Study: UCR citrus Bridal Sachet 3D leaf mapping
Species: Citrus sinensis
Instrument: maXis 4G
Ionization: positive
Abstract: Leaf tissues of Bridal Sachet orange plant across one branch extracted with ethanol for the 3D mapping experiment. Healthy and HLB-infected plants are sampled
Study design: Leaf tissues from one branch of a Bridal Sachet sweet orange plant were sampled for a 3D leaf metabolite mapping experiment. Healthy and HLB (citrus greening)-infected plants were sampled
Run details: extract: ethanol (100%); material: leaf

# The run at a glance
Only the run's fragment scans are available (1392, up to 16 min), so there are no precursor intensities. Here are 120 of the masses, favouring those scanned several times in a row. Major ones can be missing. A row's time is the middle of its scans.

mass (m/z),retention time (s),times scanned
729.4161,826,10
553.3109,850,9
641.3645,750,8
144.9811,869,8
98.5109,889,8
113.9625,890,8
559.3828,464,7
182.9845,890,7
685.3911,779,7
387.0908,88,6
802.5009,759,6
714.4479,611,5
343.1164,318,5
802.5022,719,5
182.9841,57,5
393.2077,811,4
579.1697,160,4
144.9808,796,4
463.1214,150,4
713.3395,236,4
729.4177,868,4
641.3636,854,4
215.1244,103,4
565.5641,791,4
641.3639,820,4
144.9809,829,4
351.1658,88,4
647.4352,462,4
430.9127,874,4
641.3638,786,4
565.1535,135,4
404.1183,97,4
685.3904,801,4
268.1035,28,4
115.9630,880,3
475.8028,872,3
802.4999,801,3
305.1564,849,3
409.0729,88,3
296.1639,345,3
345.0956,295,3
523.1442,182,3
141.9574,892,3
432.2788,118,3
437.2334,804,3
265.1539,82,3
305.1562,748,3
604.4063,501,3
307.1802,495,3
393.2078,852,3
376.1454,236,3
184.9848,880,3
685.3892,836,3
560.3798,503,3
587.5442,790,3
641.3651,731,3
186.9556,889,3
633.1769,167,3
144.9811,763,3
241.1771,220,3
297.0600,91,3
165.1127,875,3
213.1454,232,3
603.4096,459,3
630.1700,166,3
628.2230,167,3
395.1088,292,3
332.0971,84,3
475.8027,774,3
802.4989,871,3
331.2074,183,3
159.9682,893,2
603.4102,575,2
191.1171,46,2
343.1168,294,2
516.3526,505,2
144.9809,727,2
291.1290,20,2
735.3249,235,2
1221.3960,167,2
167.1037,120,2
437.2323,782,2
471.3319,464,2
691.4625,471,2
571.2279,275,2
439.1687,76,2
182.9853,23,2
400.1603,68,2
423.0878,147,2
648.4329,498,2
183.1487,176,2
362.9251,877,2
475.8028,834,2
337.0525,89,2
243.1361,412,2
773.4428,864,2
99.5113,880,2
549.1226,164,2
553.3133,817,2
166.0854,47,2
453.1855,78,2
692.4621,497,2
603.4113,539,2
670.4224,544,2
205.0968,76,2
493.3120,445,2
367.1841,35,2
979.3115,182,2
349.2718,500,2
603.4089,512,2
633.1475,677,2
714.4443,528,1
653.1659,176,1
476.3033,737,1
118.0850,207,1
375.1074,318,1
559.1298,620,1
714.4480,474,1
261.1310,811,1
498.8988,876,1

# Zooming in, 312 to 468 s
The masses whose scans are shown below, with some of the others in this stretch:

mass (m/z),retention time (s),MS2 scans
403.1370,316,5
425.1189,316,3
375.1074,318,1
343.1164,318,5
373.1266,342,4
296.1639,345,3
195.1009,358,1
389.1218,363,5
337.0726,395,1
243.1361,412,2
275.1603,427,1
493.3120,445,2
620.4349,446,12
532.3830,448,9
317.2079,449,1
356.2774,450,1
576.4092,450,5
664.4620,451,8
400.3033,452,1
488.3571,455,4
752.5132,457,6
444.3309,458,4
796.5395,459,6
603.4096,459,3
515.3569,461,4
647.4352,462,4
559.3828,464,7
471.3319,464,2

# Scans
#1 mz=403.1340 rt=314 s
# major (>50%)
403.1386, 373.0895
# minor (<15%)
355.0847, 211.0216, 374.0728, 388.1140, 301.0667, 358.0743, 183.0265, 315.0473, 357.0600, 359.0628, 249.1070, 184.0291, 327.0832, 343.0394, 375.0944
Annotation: Likely formula C21H22O8 ([M+H]+, ion C21H23O8+). This scan alone may not settle the call.
Candidates for C21H22O8 [M+H]+, with the chance of each: 6% Hexamethylquercetagetin, COc1ccc(-c2oc3cc(OC)c(OC)c(OC)c3c(=O)c2OC)cc1OC | 4% Nobiletin, COc1ccc(-c2cc(=O)c3c(OC)c(OC)c(OC)c(OC)c3o2)cc1OC | 3% COc1ccc(OC)c(-c2cc(=O)c3c(OC)c(OC)c(OC)c(OC)c3o2)c1 | 87% none of these
Annotated peaks: 183.0265: C8H7O5+ | 211.0216: C9H7O6+ (C12H16O2 lost) | 301.0667: C16H13O6+ (C5H10O2 lost) | 315.0473: C16H11O7+ (C5H12O lost) | 327.0832: C18H15O6+ (C3H8O2 lost) | 373.0895: C19H17O8+ (C2H6 lost) | 403.1386: C21H23O8+ (precursor)

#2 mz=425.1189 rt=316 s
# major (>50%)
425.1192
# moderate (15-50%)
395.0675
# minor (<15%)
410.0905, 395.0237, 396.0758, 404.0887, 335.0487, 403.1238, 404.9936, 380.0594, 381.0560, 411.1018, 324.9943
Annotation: Elutes with scan 1, and the two masses fit one molecule, C21H22O8, as [M+H]+ there and [M+Na]+ here. So this ion is probably C21H22NaO8+.

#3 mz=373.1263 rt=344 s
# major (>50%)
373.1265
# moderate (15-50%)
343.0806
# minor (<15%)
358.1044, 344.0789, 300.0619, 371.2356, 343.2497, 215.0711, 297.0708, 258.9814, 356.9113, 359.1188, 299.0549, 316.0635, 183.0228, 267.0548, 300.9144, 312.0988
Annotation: Likely formula C20H20O7 ([M+H]+, ion C20H21O7+). Class: Flavonoids.
Candidates for C20H20O7 [M+H]+, with the chance of each: 10% Tangeritin, COc1ccc(-c2cc(=O)c3c(OC)c(OC)c(OC)c(OC)c3o2)cc1 | 4% Sinensetin, COc1ccc(-c2cc(=O)c3c(OC)c(OC)c(OC)cc3o2)cc1OC | 86% none of these
Annotated peaks: 215.0711: C13H11O3+ (C7H10O4 lost) | 299.0549: C16H11O6+ (C4H10O lost) | 343.0806: C18H15O7+ (C2H6 lost) | 373.1265: C20H21O7+ (precursor)

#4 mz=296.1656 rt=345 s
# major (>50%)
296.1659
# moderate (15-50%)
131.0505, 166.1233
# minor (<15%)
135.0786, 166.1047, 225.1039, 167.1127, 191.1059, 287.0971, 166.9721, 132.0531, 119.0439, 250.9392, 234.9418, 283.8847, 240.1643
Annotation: The ion is C19H22NO2+. This scan alone may not settle the call.

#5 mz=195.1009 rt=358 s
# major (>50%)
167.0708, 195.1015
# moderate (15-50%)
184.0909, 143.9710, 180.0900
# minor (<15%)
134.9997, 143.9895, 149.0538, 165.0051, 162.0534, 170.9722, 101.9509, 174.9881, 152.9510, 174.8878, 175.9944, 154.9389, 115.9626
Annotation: Best ion formula, uncertain: C11H15O3+. Much of the strong signal is not assigned to this ion.

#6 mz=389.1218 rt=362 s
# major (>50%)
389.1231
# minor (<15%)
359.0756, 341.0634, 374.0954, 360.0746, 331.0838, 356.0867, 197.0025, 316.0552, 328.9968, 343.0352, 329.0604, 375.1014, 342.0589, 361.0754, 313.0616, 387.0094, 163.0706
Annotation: Likely formula C20H20O8 ([M+H]+, ion C20H21O8+). Class: Flavonoids. This scan alone may not settle the call.
Candidates for C20H20O8 [M+H]+, with the chance of each: 10% 5-Demethylnobiletin, COc1ccc(-c2cc(=O)c3c(O)c(OC)c(OC)c(OC)c3o2)cc1OC | 5% UNII-8YB4C23QVN, COc1ccc(-c2cc(=O)c3c(OC)c(OC)c(O)c(OC)c3o2)cc1OC | 85% none of these
Annotated peaks: 341.0634: C18H13O7+ | 359.0756: C18H15O8+ (C2H6 lost) | 389.1231: C20H21O8+ (precursor)

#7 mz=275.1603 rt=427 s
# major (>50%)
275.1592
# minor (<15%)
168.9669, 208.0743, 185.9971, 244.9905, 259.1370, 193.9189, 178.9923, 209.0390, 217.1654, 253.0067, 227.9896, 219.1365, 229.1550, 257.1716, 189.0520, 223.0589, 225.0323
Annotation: The ion is C15H24NaO3+. This ion alone may not settle the call.

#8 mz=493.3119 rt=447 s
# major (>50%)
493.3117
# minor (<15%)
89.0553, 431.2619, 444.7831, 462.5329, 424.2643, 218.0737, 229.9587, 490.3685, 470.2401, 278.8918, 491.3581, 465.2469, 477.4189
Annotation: Best ion formula, uncertain: C26H46NaO7+. This ion alone may not settle the call.

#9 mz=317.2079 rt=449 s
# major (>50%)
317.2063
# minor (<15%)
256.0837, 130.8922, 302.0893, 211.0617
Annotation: The ion is C18H30NaO3+. This ion alone may not settle the call.

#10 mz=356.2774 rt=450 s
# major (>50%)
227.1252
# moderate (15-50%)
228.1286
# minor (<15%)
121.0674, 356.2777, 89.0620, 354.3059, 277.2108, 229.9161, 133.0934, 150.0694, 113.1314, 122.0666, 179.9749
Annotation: The ion is C20H38NO4+. This scan alone may not settle the call.
Annotated peaks: 113.1314: C8H17+ | 227.1252: C12H19O4+ (C8H19N lost) | 356.2777: C20H38NO4+ (precursor)

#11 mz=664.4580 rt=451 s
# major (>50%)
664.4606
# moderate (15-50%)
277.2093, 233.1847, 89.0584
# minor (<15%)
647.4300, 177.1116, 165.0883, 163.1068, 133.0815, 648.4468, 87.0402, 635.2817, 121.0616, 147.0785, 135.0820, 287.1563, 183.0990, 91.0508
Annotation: Best ion formula, uncertain: C34H66NO11+.

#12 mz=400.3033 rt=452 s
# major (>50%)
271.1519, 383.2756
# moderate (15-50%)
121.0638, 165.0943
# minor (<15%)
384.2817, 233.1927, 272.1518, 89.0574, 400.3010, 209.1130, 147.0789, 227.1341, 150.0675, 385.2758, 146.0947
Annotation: Tentatively Triton X-45(n=4), CC(C)(C)CC(C)(C)c1ccc(OCCOCCOCCOCCO)cc1 (C22H38O5, [M+NH4]+). Class: Benzene and substituted derivatives.
Candidates for C22H38O5 [M+NH4]+, with the chance of each: 66% Triton X-45(n=4), CC(C)(C)CC(C)(C)c1ccc(OCCOCCOCCOCCO)cc1 | 3% CCCCCC(C)(C)c1ccc(OCCOCCOCCOCCO)cc1 | 31% none of these
Annotated peaks: 121.0638: C8H9O+ | 147.0789: C10H11O+ | 271.1519: C14H23O5+ (C8H19N lost) | 383.2756: C22H39O5+ (NH3 lost) | 400.3010: C22H42NO5+ (precursor)

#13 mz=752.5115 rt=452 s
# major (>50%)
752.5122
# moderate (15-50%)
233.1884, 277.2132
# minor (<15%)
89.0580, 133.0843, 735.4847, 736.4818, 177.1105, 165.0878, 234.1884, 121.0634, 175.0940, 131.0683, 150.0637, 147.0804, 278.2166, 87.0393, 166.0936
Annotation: The ion is C38H74NO13+. This scan alone may not settle the call.
Annotated peaks: 89.0580: C4H9O2+ | 121.0634: C8H9O+ | 131.0683: C6H11O3+ | 133.0843: C6H13O3+ | 147.0804: C10H11O+ | 177.1105: C8H17O4+ | 277.2132: C18H29O2+ | 735.4847: C38H71O13+ (NH3 lost) | 736.4818: C37H70NO13+ (CH4 lost) | 752.5122: C38H74NO13+ (precursor)

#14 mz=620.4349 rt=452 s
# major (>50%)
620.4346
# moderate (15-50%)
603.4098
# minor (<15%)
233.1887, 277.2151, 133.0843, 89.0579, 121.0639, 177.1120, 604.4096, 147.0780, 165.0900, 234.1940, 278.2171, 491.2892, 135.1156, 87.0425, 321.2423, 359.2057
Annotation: Tentatively Igepal CA, CC(C)(C)CC(C)(C)c1ccc(OCCOCCOCCOCCOCCOCCOCCOCCOCCO)cc1 (C32H58O10, [M+NH4]+). Class: Benzene and substituted derivatives.
Candidates for C32H58O10 [M+NH4]+, with the chance of each: 59% Igepal CA, CC(C)(C)CC(C)(C)c1ccc(OCCOCCOCCOCCOCCOCCOCCOCCOCCO)cc1 | 13% CCCCCCCCc1ccc(OCCOCCOCCOCCOCCOCCOCCOCCOCCO)cc1 | 28% none of these
Annotated peaks: 87.0425: C4H7O2+ | 89.0579: C4H9O2+ | 121.0639: C8H9O+ | 133.0843: C6H13O3+ | 135.1156: C10H15+ | 177.1120: C8H17O4+ | 277.2151: C18H29O2+ | 321.2423: C20H33O3+ | 359.2057: C18H31O7+ | 603.4098: C32H59O10+ (NH3 lost) | 620.4346: C32H62NO10+ (precursor)

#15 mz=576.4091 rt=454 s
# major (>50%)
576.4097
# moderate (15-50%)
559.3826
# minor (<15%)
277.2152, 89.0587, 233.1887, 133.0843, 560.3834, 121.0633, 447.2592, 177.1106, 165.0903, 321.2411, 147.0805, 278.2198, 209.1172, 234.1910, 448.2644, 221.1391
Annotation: [M+NH4]+ of C30H54O9, probably Anapoe-X-114, CC(C)(C)CC(C)(C)c1ccc(OCCOCCOCCOCCOCCOCCOCCOCCO)cc1.
Candidates for C30H54O9 [M+NH4]+, with the chance of each: 75% Anapoe-X-114, CC(C)(C)CC(C)(C)c1ccc(OCCOCCOCCOCCOCCOCCOCCOCCO)cc1 | 4% CCCCCCCCc1ccc(OCCOCCOCCOCCOCCOCCOCCOCCO)cc1 | 21% none of these
Annotated peaks: 89.0587: C4H9O2+ (*CCOCCO) | 121.0633: C8H9O+ | 133.0843: C6H13O3+ (*CCOCCOCCO) | 147.0805: C10H11O+ | 177.1106: C8H17O4+ (*CCOCCOCCOCCO) | 209.1172: C12H17O3+ | 221.1391: C10H21O5+ (*CCOCCOCCOCCOCCO) | 277.2152: C18H29O2+ (*CCOCCOc1ccc(C(C)(C)CC(C)(C)C)cc1) | 447.2592: C22H39O9+ (*c1ccc(OCCOCCOCCOCCOCCOCCOCCOCCO)cc1) | 559.3826: C30H55O9+ (NH3 lost) | 576.4097: C30H58NO9+ (precursor)

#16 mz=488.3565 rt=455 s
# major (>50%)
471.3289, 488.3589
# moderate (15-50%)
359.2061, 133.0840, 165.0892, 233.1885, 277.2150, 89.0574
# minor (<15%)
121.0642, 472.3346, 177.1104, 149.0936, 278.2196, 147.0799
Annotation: [M+NH4]+ of C26H46O7, probably CC(C)(C)CC(C)(C)c1ccc(OCCOCCOCCOCCOCCOCCO)cc1. Class: Benzene and substituted derivatives.
Candidates for C26H46O7 [M+NH4]+, with the chance of each: 76% CC(C)(C)CC(C)(C)c1ccc(OCCOCCOCCOCCOCCOCCO)cc1 | 24% none of these
Annotated peaks: 121.0642: C8H9O+ | 147.0799: C10H11O+ | 359.2061: C18H31O7+ (*c1ccc(OCCOCCOCCOCCOCCOCCO)cc1) | 471.3289: C26H47O7+ (NH3 lost) | 488.3589: C26H50NO7+ (precursor)

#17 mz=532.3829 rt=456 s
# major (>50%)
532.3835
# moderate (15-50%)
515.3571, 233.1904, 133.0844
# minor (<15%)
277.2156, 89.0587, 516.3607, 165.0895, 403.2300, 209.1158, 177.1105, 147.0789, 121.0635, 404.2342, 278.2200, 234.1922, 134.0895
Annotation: [M+NH4]+ of C28H50O8, probably CC(C)(C)CC(C)(C)c1ccc(OCCOCCOCCOCCOCCOCCOCCO)cc1. Class: Benzene and substituted derivatives.
Candidates for C28H50O8 [M+NH4]+, with the chance of each: 75% CC(C)(C)CC(C)(C)c1ccc(OCCOCCOCCOCCOCCOCCOCCO)cc1 | 4% CCCCCC(C)(C)c1ccc(OCCOCCOCCOCCOCCOCCOCCO)cc1 | 21% none of these
Annotated peaks: 121.0635: C8H9O+ | 147.0789: C10H11O+ | 209.1158: C12H17O3+ | 277.2156: C18H29O2+ (*CCOCCOc1ccc(C(C)(C)CC(C)(C)C)cc1) | 403.2300: C20H35O8+ (*c1ccc(OCCOCCOCCOCCOCCOCCOCCO)cc1) | 515.3571: C28H51O8+ (NH3 lost) | 532.3835: C28H54NO8+ (precursor)

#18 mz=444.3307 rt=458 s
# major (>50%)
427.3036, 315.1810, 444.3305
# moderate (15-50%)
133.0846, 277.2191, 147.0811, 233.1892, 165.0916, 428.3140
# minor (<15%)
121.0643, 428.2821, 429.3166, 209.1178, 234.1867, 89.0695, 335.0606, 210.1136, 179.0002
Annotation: [M+NH4]+ of C24H42O6, probably CC(C)(C)CC(C)(C)c1ccc(OCCOCCOCCOCCOCCO)cc1. This scan alone may not settle the call.
Candidates for C24H42O6 [M+NH4]+, with the chance of each: 72% CC(C)(C)CC(C)(C)c1ccc(OCCOCCOCCOCCOCCO)cc1 | 28% none of these
Annotated peaks: 121.0643: C8H9O+ | 147.0811: C10H11O+ | 209.1178: C12H17O3+ | 210.1136: C11H16NO3+ | 315.1810: C16H27O6+ (*c1ccc(OCCOCCOCCOCCOCCO)cc1) | 427.3036: C24H43O6+ (NH3 lost) | 444.3305: C24H46NO6+ (precursor)

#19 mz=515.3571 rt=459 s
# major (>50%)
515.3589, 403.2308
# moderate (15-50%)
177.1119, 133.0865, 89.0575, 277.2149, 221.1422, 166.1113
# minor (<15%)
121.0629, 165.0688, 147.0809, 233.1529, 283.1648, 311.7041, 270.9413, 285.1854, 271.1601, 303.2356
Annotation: Best ion formula, uncertain: C28H51O8+.

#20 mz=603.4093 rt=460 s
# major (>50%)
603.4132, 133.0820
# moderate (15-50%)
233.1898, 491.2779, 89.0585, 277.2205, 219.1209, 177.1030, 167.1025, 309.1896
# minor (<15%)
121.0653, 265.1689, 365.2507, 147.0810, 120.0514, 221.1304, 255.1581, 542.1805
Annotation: The ion is C32H59O10+. This scan alone may not settle the call.

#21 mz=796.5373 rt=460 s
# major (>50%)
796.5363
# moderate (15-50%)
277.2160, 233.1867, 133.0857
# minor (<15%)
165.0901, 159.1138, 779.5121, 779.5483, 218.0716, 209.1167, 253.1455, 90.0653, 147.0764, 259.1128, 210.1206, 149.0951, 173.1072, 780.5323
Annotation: Best ion formula, uncertain: C40H78NO14+. This scan alone may not settle the call.
Annotated peaks: 133.0857: C6H13O3+ | 149.0951: C10H13O+ | 209.1167: C12H17O3+ | 259.1128: C19H15O+ | 277.2160: C18H29O2+ | 779.5121: C40H75O14+ (NH3 lost) | 796.5363: C40H78NO14+ (precursor)

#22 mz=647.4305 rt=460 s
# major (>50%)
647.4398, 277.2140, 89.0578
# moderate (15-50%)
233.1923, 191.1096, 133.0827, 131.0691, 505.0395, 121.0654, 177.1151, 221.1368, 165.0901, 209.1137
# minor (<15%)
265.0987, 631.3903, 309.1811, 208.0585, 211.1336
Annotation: Best ion formula, uncertain: C34H63O11+. This scan alone may not settle the call.

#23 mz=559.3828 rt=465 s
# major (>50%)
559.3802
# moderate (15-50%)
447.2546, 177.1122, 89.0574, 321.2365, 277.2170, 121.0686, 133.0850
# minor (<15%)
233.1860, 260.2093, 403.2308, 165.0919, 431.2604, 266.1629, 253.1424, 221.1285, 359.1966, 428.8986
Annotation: Best ion formula, uncertain: C30H55O9+. This scan alone may not settle the call.

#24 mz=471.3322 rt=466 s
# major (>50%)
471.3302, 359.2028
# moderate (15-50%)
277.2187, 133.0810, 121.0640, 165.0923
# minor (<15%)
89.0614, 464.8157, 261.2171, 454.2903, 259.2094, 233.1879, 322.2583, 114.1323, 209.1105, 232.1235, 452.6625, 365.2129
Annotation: Best ion formula, uncertain: C26H47O7+. This scan alone may not settle the call.

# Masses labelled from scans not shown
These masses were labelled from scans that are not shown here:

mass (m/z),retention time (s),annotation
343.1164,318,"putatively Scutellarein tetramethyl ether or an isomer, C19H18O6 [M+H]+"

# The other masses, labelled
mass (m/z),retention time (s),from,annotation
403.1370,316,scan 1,probably C21H22O8 [M+H]+
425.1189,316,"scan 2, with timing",probably [M+Na]+ of the molecule that gives 403.1370 (C21H22O8)
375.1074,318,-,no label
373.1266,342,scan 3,probably C20H20O7 [M+H]+
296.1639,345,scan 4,probably C19H22NO2+
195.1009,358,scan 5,tentatively C11H15O3+ (the spectrum may be mixed)
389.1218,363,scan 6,probably C20H20O8 [M+H]+
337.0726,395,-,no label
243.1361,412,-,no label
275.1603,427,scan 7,probably C15H24NaO3+
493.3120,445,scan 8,tentatively C26H46NaO7+
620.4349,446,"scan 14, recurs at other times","tentatively Igepal CA, C32H58O10 [M+NH4]+, usually a lab contaminant (perhaps background, or a peak's tail)"
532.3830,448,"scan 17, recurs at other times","likely CC(C)(C)CC(C)(C)c1ccc(OCCOCCOCCOCCOCCOCCOCCO)cc1, C28H50O8 [M+NH4]+, usually a lab contaminant (perhaps background, or a peak's tail)"
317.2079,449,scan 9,probably C18H30NaO3+
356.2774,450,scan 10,probably C20H38NO4+
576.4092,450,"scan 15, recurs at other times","likely Anapoe-X-114, C30H54O9 [M+NH4]+, usually a lab contaminant (perhaps background, or a peak's tail)"
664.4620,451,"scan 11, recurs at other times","tentatively C34H66NO11+ (perhaps background, or a peak's tail)"
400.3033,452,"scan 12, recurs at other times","tentatively Triton X-45(n=4), C22H38O5 [M+NH4]+, usually a lab contaminant (perhaps background, or a peak's tail)"
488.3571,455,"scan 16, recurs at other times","likely CC(C)(C)CC(C)(C)c1ccc(OCCOCCOCCOCCOCCOCCO)cc1, C26H46O7 [M+NH4]+, usually a lab contaminant (perhaps background, or a peak's tail)"
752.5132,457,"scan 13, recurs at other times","probably C38H74NO13+ (perhaps background, or a peak's tail)"
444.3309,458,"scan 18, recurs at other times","likely CC(C)(C)CC(C)(C)c1ccc(OCCOCCOCCOCCOCCO)cc1, C24H42O6 [M+NH4]+, usually a lab contaminant (perhaps background, or a peak's tail)"
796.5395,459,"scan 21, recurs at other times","tentatively C40H78NO14+ (perhaps background, or a peak's tail)"
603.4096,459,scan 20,probably C32H59O10+
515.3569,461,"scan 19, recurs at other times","tentatively C28H51O8+ (perhaps background, or a peak's tail)"
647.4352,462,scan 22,tentatively C34H63O11+
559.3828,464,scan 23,tentatively C30H55O9+
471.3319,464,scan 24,tentatively C26H47O7+

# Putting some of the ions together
- At 316 s, 2 masses probably come from one molecule, C21H22O8: 403.1370 [M+H]+ and 425.1189 [M+Na]+.